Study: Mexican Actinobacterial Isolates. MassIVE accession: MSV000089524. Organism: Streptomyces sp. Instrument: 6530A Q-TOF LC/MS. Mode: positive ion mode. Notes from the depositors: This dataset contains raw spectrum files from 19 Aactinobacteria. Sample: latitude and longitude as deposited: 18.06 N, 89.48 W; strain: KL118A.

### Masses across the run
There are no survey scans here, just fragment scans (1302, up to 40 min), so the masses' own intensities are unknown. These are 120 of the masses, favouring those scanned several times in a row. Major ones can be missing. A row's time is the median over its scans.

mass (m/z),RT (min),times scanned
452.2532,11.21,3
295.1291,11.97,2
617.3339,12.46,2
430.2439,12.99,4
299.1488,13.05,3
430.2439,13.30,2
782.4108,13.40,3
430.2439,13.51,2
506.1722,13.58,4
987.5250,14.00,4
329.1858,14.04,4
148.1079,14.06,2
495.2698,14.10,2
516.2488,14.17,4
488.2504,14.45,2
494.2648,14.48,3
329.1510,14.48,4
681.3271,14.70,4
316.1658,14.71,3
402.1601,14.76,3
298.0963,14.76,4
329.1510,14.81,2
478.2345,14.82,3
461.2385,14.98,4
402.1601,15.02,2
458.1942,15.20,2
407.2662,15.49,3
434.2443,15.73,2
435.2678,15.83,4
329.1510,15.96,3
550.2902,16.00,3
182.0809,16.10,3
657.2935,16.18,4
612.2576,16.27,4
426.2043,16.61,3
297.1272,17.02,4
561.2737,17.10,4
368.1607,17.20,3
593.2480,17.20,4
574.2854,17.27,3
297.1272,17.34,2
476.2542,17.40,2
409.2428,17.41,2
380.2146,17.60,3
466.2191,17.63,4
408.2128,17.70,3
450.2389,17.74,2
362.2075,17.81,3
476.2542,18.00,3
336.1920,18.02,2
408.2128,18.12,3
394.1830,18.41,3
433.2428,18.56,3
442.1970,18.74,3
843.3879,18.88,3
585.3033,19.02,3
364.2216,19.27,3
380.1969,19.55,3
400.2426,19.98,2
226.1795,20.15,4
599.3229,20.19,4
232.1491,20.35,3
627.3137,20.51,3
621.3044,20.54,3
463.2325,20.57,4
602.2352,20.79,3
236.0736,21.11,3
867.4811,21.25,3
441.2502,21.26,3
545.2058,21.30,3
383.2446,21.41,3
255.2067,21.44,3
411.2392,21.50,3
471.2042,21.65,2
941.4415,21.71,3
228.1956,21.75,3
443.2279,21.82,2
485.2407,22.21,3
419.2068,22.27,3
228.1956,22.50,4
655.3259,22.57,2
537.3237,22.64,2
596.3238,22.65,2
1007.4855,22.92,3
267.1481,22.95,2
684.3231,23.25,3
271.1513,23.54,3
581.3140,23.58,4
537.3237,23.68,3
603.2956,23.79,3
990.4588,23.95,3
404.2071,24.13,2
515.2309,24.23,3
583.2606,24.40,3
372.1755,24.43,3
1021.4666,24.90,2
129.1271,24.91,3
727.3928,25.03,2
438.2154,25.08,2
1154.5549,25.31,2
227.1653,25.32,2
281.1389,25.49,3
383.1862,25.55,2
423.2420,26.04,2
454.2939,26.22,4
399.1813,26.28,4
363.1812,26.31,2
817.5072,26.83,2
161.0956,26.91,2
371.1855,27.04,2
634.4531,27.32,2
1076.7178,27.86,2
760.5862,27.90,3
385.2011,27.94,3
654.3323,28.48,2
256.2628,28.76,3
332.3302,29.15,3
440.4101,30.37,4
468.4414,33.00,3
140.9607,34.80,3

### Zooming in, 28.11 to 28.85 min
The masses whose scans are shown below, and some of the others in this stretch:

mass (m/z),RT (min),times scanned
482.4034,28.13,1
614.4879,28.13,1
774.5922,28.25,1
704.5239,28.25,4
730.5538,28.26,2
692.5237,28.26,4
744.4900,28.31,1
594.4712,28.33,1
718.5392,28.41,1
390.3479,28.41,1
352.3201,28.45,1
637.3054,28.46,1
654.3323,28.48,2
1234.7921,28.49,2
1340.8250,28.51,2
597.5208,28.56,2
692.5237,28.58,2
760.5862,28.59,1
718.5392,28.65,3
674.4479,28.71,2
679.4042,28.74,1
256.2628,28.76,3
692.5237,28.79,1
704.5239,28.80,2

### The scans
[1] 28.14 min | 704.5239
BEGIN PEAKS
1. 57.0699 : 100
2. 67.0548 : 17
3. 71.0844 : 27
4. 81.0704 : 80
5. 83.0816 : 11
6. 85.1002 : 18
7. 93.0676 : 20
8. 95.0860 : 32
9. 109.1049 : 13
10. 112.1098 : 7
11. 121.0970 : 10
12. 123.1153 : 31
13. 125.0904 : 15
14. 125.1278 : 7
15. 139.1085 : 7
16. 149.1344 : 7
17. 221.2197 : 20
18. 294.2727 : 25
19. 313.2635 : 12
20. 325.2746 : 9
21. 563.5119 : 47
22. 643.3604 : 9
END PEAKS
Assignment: Ion formula probably C38H75NO8P+. Estimated probability 0.60. Class: Glycerophospholipids.
Ranked candidates for C38H74NO8P [M+H]+: CCCCCCCCCCCCCCCC(=O)OCC(COP(=O)(O)OCCN)OC(=O)CCCCCCCC1CC1CCCCCC 14%; other 86%

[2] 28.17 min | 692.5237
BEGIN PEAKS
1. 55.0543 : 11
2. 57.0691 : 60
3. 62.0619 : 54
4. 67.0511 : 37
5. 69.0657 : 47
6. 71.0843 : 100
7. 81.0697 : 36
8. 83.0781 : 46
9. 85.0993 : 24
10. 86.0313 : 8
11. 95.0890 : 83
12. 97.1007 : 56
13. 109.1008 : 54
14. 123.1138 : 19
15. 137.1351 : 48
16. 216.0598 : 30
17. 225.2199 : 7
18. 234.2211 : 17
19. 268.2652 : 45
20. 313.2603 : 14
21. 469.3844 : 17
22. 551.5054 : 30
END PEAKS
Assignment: C37H75NO8P+; most likely C37H74NO8P as [M+H]+. No structure assigned. Estimated probability 0.93. Class: Glycerophospholipids. A better scan would help confirm this.

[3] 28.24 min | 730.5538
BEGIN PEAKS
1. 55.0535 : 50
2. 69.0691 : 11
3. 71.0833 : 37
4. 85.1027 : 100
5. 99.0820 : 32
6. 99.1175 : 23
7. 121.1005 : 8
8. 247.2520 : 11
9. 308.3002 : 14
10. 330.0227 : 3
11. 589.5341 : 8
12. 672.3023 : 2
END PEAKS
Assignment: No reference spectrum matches. Formula: undetermined. Fragments with one fitting formula: 99.1175 C7H15+, 71.0833 C5H11+, 69.0691 C5H9+, 55.0535 C4H7+.

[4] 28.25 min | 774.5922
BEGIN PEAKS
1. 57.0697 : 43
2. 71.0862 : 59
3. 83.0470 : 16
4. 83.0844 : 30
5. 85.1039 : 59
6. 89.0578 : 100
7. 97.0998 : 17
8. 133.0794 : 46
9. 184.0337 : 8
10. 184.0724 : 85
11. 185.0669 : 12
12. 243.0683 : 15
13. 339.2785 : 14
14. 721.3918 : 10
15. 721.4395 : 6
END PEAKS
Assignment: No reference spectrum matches. Formula: undetermined. Fragments with one fitting formula: 97.0998 C7H13+, 89.0578 C4H9O2+, 83.0844 C6H11+, 71.0862 C5H11+, 57.0697 C4H9+. Possible markers: 89.0578 (polyethylene glycol unit).

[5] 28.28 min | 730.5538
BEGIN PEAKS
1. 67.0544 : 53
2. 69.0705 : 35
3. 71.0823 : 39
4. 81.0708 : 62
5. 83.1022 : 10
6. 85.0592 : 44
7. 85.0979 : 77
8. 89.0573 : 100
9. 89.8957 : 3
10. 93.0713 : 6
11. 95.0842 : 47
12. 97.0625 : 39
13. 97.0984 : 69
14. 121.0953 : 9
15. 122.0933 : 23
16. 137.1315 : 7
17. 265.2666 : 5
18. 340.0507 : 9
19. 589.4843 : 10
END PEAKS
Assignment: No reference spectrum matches. Formula: undetermined. Fragments with one fitting formula: 89.0573 C4H9O2+, 81.0708 C6H9+, 69.0705 C5H9+, 67.0544 C5H7+. Possible markers: 89.0573 (polyethylene glycol unit).

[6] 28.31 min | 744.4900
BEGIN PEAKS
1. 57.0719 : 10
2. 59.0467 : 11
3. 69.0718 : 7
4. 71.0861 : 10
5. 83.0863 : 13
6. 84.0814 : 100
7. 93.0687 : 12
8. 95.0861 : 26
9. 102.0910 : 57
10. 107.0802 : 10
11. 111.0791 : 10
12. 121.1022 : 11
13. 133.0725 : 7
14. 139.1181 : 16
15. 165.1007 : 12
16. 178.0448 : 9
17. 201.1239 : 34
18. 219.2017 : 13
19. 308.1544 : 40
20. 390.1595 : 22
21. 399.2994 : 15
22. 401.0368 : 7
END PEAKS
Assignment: Fragments: 102.0910 C5H12NO+, 84.0814 C5H10N+. [M+H]+ of C40H65N5O8; probably Nocardichelin A, CCCCCCCCCCCCCC=CC(=O)N(O)CCCCCNC(=O)CCC(=O)N(O)CCCCCNC(=O)C1COC(c2ccccc2O)=N1 or a near isomer. Estimated probability 0.83. Class: Carboxylic acids and derivatives.

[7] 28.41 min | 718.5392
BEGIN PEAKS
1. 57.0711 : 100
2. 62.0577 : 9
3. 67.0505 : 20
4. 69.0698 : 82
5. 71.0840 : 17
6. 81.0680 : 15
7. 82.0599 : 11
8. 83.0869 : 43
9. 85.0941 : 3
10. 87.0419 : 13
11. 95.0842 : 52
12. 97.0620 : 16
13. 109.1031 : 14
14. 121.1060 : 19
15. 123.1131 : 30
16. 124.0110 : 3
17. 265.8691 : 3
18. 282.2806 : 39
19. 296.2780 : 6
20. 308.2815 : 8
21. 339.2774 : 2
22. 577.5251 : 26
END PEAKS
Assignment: C39H77NO8P+; most likely C39H76NO8P as [M+H]+. No structure assigned. Estimated probability 0.97. Class: Glycerophospholipids.

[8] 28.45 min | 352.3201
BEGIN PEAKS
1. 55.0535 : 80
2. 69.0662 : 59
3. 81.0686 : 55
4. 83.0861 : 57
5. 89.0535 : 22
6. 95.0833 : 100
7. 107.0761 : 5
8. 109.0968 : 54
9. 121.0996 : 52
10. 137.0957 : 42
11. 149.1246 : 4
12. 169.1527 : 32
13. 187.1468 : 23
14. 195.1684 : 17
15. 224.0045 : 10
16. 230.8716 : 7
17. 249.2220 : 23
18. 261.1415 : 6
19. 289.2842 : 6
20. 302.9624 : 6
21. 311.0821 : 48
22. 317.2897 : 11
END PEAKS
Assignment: Ion formula probably C22H42NO2+. A better scan would help confirm this. Estimated probability 0.89.

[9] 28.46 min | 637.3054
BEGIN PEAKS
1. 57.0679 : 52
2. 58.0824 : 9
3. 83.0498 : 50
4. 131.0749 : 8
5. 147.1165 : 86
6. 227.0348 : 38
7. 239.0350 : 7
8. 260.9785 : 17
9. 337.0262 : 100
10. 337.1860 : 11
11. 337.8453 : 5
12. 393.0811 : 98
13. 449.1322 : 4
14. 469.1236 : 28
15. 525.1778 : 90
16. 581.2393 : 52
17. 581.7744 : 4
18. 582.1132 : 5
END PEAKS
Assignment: Ion formula probably C33H51O8P2+. Estimated probability 0.77.

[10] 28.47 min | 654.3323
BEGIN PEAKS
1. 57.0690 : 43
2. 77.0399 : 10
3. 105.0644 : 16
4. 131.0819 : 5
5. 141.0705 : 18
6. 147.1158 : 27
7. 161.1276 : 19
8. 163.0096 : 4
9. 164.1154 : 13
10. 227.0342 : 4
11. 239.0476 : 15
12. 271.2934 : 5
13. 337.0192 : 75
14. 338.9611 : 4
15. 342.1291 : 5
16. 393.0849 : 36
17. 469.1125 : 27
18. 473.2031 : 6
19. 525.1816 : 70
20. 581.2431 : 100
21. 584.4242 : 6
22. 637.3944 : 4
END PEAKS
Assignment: Assigned product ions: 581.2431 C29H43O8P2+, 525.1816 C25H35O8P2+, 57.0690 C4H9+. Tentatively CC(C)(C)c1ccc(OP2(=O)OCC3(CO2)COP(=O)(Oc2ccc(C(C)(C)C)cc2C(C)(C)C)OC3)c(C(C)(C)C)c1 (C33H50O8P2, [M+NH4]+). Estimated probability 0.69.
Ranked candidates for C33H50O8P2 [M+NH4]+: CC(C)(C)c1ccc(OP2(=O)OCC3(CO2)COP(=O)(Oc2ccc(C(C)(C)C)cc2C(C)(C)C)OC3)c(C(C)(C)C)c1 69%; other 31%

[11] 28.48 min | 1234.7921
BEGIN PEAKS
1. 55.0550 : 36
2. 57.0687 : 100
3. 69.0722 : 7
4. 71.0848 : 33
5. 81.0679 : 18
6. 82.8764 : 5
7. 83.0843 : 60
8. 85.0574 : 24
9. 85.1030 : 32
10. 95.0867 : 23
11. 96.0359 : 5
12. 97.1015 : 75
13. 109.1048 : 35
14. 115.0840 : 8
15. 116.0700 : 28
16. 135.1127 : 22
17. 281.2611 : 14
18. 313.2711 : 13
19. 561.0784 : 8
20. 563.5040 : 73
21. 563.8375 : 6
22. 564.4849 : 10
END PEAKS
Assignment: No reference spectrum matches. Formula: undetermined. Fragments with one fitting formula: 97.1015 C7H13+, 83.0843 C6H11+, 71.0848 C5H11+, 57.0687 C4H9+, 55.0550 C4H7+.

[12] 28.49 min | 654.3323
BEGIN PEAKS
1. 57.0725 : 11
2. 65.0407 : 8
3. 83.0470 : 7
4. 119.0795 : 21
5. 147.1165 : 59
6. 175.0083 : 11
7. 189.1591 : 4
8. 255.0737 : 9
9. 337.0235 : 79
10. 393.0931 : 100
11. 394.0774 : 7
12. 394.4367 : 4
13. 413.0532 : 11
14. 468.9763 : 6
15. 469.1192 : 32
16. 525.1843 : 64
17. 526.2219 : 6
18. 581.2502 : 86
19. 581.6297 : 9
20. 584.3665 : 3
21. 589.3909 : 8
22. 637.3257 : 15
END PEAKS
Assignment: Ion formula probably C33H54NO8P2+. A better scan would help confirm this.

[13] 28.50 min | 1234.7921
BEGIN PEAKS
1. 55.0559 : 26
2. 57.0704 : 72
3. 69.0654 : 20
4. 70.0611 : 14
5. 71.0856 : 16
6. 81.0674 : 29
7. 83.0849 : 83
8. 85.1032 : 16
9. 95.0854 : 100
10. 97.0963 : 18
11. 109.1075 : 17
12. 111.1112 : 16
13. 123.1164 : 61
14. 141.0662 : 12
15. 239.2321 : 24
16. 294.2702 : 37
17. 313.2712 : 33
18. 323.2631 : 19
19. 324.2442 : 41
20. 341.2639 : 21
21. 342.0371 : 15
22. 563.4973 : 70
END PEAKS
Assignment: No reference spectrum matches. Formula: undetermined. Fragments with one fitting formula: 95.0854 C7H11+, 83.0849 C6H11+, 71.0856 C5H11+, 57.0704 C4H9+.

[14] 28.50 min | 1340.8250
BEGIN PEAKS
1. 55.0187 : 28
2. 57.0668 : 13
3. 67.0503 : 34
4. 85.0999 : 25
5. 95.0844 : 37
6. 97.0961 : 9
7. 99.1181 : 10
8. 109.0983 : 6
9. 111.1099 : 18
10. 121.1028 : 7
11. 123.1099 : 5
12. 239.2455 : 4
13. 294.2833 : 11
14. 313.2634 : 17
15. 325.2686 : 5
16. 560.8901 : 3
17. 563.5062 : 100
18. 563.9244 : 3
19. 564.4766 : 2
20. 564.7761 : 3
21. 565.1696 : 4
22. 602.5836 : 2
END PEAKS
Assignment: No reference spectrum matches. Formula: undetermined. Fragments with one fitting formula: 85.0999 C6H13+, 55.0187 C3H3O+.

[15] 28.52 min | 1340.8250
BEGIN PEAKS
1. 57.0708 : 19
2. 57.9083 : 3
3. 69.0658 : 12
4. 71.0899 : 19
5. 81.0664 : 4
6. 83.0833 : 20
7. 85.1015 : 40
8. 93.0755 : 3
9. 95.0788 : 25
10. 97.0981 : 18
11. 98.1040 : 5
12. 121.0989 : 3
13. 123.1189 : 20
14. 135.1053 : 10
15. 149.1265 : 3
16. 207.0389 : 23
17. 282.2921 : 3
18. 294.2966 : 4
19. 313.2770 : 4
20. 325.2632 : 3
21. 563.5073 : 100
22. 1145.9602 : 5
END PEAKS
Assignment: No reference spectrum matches. Formula: undetermined. Fragments with one fitting formula: 85.1015 C6H13+, 83.0833 C6H11+, 57.0708 C4H9+.

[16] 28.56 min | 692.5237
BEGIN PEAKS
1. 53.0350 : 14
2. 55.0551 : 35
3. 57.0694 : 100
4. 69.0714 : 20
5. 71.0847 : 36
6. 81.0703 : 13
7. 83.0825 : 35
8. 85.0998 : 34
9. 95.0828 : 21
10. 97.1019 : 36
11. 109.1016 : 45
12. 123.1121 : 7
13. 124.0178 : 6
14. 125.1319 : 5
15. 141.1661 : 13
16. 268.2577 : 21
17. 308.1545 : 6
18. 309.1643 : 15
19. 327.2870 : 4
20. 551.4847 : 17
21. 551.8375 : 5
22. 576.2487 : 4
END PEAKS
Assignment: A weak lead: PE 32:0, C37H74NO8P, [M+H]+. Estimated probability 0.50.

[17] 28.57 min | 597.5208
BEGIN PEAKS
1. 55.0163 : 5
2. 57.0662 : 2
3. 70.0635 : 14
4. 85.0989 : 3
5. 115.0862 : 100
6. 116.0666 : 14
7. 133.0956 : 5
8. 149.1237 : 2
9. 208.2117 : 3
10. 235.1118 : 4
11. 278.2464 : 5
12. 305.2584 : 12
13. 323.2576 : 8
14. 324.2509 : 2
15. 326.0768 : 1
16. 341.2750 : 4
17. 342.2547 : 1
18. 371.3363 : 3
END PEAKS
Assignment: Peaks explained: 115.0862 C5H11N2O+, 70.0635 C4H8N+. C35H69N2O5+; most likely C35H68N2O5 as [M+H]+. No structure assigned. Estimated probability 0.96. Class: Carboxylic acids and derivatives.
Ranked candidates for C35H68N2O5 [M+H]+: CCCCCCCCCCCCCCCC(=O)OC(CCCCCCCCCCC)CC(=O)NC(CCCN)C(=O)O (in silico) 17%; CCCCCCCCCCCCCCCC(=O)OC(CCCCCC)CCCCCCC(=O)NC(CCCN)C(=O)O 13%; other 70%

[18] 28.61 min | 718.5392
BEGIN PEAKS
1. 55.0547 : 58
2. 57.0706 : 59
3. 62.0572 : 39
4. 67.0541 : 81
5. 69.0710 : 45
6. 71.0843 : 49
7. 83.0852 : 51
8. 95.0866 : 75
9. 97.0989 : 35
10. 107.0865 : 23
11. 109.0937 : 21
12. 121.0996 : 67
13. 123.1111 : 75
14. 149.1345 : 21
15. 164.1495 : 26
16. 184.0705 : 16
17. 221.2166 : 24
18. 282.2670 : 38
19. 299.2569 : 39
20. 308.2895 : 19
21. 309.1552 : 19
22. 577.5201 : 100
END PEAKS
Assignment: The ion is C39H77NO8P+. Estimated probability 0.99.

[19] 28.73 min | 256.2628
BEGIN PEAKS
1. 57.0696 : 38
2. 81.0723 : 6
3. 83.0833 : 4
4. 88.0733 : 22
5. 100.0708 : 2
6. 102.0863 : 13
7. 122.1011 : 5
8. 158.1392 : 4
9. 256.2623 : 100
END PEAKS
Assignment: Peaks explained: 88.0733 C4H10NO+, 83.0833 C6H11+, 57.0696 C4H9+. [M+H]+ of C16H33NO; a weak lead is Palmitamide, CCCCCCCCCCCCCCCC(N)=O or something close to it. Estimated probability 0.61. Class: Fatty Acyls.

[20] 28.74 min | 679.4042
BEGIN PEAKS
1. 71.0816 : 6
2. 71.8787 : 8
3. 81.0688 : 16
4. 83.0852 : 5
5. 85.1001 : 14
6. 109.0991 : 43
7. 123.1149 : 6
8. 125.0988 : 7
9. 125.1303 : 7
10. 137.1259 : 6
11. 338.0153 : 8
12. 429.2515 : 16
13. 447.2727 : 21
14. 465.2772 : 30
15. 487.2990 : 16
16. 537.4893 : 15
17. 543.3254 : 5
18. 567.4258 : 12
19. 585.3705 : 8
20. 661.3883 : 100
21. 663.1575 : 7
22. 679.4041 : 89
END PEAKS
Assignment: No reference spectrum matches. Candidate ion formulas, none certain: C37H59O11+, score 0.14. Precursor loses H2O to 661.3883. Fragments with one fitting formula: 125.1303 C9H17+, 85.1001 C6H13+, 83.0852 C6H11+.

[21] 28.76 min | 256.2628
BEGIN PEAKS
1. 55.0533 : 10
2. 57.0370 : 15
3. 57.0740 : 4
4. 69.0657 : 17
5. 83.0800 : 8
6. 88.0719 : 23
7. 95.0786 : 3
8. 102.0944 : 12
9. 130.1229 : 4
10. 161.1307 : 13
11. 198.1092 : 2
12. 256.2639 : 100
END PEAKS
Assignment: Fragment formulas: 130.1229 C7H16NO+, 55.0533 C4H7+. The ion is C16H34NO+.

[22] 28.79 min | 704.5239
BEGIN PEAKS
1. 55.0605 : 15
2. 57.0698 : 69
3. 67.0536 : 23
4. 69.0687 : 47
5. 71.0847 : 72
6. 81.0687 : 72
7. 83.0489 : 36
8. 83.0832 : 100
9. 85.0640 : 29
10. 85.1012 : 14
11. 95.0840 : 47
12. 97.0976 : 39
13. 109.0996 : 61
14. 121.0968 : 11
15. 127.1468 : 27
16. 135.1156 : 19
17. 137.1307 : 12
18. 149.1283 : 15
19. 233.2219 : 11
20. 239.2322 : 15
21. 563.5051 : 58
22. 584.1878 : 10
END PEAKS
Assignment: Fragments: 563.5051 C36H67O4+, 109.0996 C8H13+, 83.0832 C6H11+, 81.0687 C6H9+, 71.0847 C5H11+, 57.0698 C4H9+. phosphatidylethanolamine; PE 33:1; C38H74NO8P; [M+H]+. Sum composition; the individual chains are not resolved.

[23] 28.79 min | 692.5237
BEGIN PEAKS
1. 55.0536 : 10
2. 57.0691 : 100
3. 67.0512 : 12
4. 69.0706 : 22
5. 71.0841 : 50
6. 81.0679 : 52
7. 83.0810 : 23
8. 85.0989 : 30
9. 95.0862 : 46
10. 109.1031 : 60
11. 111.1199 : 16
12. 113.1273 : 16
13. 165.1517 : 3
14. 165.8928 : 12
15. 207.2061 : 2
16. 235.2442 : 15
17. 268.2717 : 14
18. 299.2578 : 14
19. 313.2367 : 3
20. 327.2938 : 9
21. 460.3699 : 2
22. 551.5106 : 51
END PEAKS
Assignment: Probably PE 32:0, C37H74NO8P, as [M+H]+. A better scan would help confirm this. Estimated probability 0.79.

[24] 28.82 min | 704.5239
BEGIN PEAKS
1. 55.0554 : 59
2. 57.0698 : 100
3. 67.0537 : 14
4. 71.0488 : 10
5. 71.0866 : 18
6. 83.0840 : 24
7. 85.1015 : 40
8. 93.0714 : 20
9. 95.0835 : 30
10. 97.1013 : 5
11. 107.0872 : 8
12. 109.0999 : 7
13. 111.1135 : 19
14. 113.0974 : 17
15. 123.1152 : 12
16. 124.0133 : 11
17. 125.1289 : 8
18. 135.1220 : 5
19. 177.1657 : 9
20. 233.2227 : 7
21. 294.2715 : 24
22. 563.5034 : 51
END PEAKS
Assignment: phosphatidylethanolamine; PE 33:1; C38H74NO8P; [M+H]+.

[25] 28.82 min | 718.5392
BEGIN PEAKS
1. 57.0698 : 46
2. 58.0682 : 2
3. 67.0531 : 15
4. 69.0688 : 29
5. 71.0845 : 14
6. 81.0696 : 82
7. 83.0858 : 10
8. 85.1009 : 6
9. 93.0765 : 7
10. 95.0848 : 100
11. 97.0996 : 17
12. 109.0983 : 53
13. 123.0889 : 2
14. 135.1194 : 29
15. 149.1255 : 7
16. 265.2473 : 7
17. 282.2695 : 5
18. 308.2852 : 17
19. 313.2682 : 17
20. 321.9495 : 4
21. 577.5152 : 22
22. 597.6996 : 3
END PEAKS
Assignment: The ion is C39H77NO8P+. Estimated probability 1.00.

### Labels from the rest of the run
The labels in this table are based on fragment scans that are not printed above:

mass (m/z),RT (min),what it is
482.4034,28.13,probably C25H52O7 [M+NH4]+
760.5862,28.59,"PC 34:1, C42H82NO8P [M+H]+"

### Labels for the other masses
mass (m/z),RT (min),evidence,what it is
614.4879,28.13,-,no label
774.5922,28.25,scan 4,no label
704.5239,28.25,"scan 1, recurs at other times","tentatively C38H75NO8P+ (perhaps background, or a peak's tail)"
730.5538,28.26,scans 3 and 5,no label
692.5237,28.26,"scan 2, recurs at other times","probably C37H74NO8P [M+H]+ (perhaps background, or a peak's tail)"
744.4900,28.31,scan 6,"likely Nocardichelin A or an isomer, C40H65N5O8 [M+H]+"
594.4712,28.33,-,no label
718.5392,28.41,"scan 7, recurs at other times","probably C39H76NO8P [M+H]+ (perhaps background, or a peak's tail)"
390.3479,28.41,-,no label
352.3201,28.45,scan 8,tentatively C22H42NO2+
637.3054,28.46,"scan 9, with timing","probably [M+H]+ of the molecule that gives 654.3323 (C33H50O8P2), usually a lab contaminant"
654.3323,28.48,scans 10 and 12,"tentatively CC(C)(C)c1ccc(OP2(=O)OCC3(CO2)COP(=O)(Oc2ccc(C(C)(C)C)cc2C(C)(C)C)OC3)c(C(C)(C)C)c1, C33H50O8P2 [M+NH4]+, usually a lab contaminant"
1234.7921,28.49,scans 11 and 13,no label
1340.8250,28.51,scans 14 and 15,no label
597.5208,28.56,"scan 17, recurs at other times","probably C35H68N2O5 [M+H]+ (perhaps background, or a peak's tail)"
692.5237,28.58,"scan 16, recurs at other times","tentatively PE 32:0, C37H74NO8P [M+H]+ (perhaps background, or a peak's tail)"
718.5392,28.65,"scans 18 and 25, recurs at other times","C39H77NO8P+ (perhaps background, or a peak's tail)"
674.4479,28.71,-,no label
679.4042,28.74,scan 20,no label
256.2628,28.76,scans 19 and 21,"tentatively Palmitamide or an isomer, C16H33NO [M+H]+, usually a lab contaminant"
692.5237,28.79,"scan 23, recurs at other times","likely PE 32:0, C37H74NO8P [M+H]+ (perhaps background, or a peak's tail)"
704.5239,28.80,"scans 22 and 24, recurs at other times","PE 33:1, C38H74NO8P [M+H]+ (perhaps background, or a peak's tail)"

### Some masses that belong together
- At 28.48 min, 2 masses probably come from one molecule, tentatively CC(C)(C)c1ccc(OP2(=O)OCC3(CO2)COP(=O)(Oc2ccc(C(C)(C)C)cc2C(C)(C)C)OC3)c(C(C)(C)C)c1 (C33H50O8P2), usually a lab contaminant: 654.3323 [M+NH4]+ and 637.3054 [M+H]+.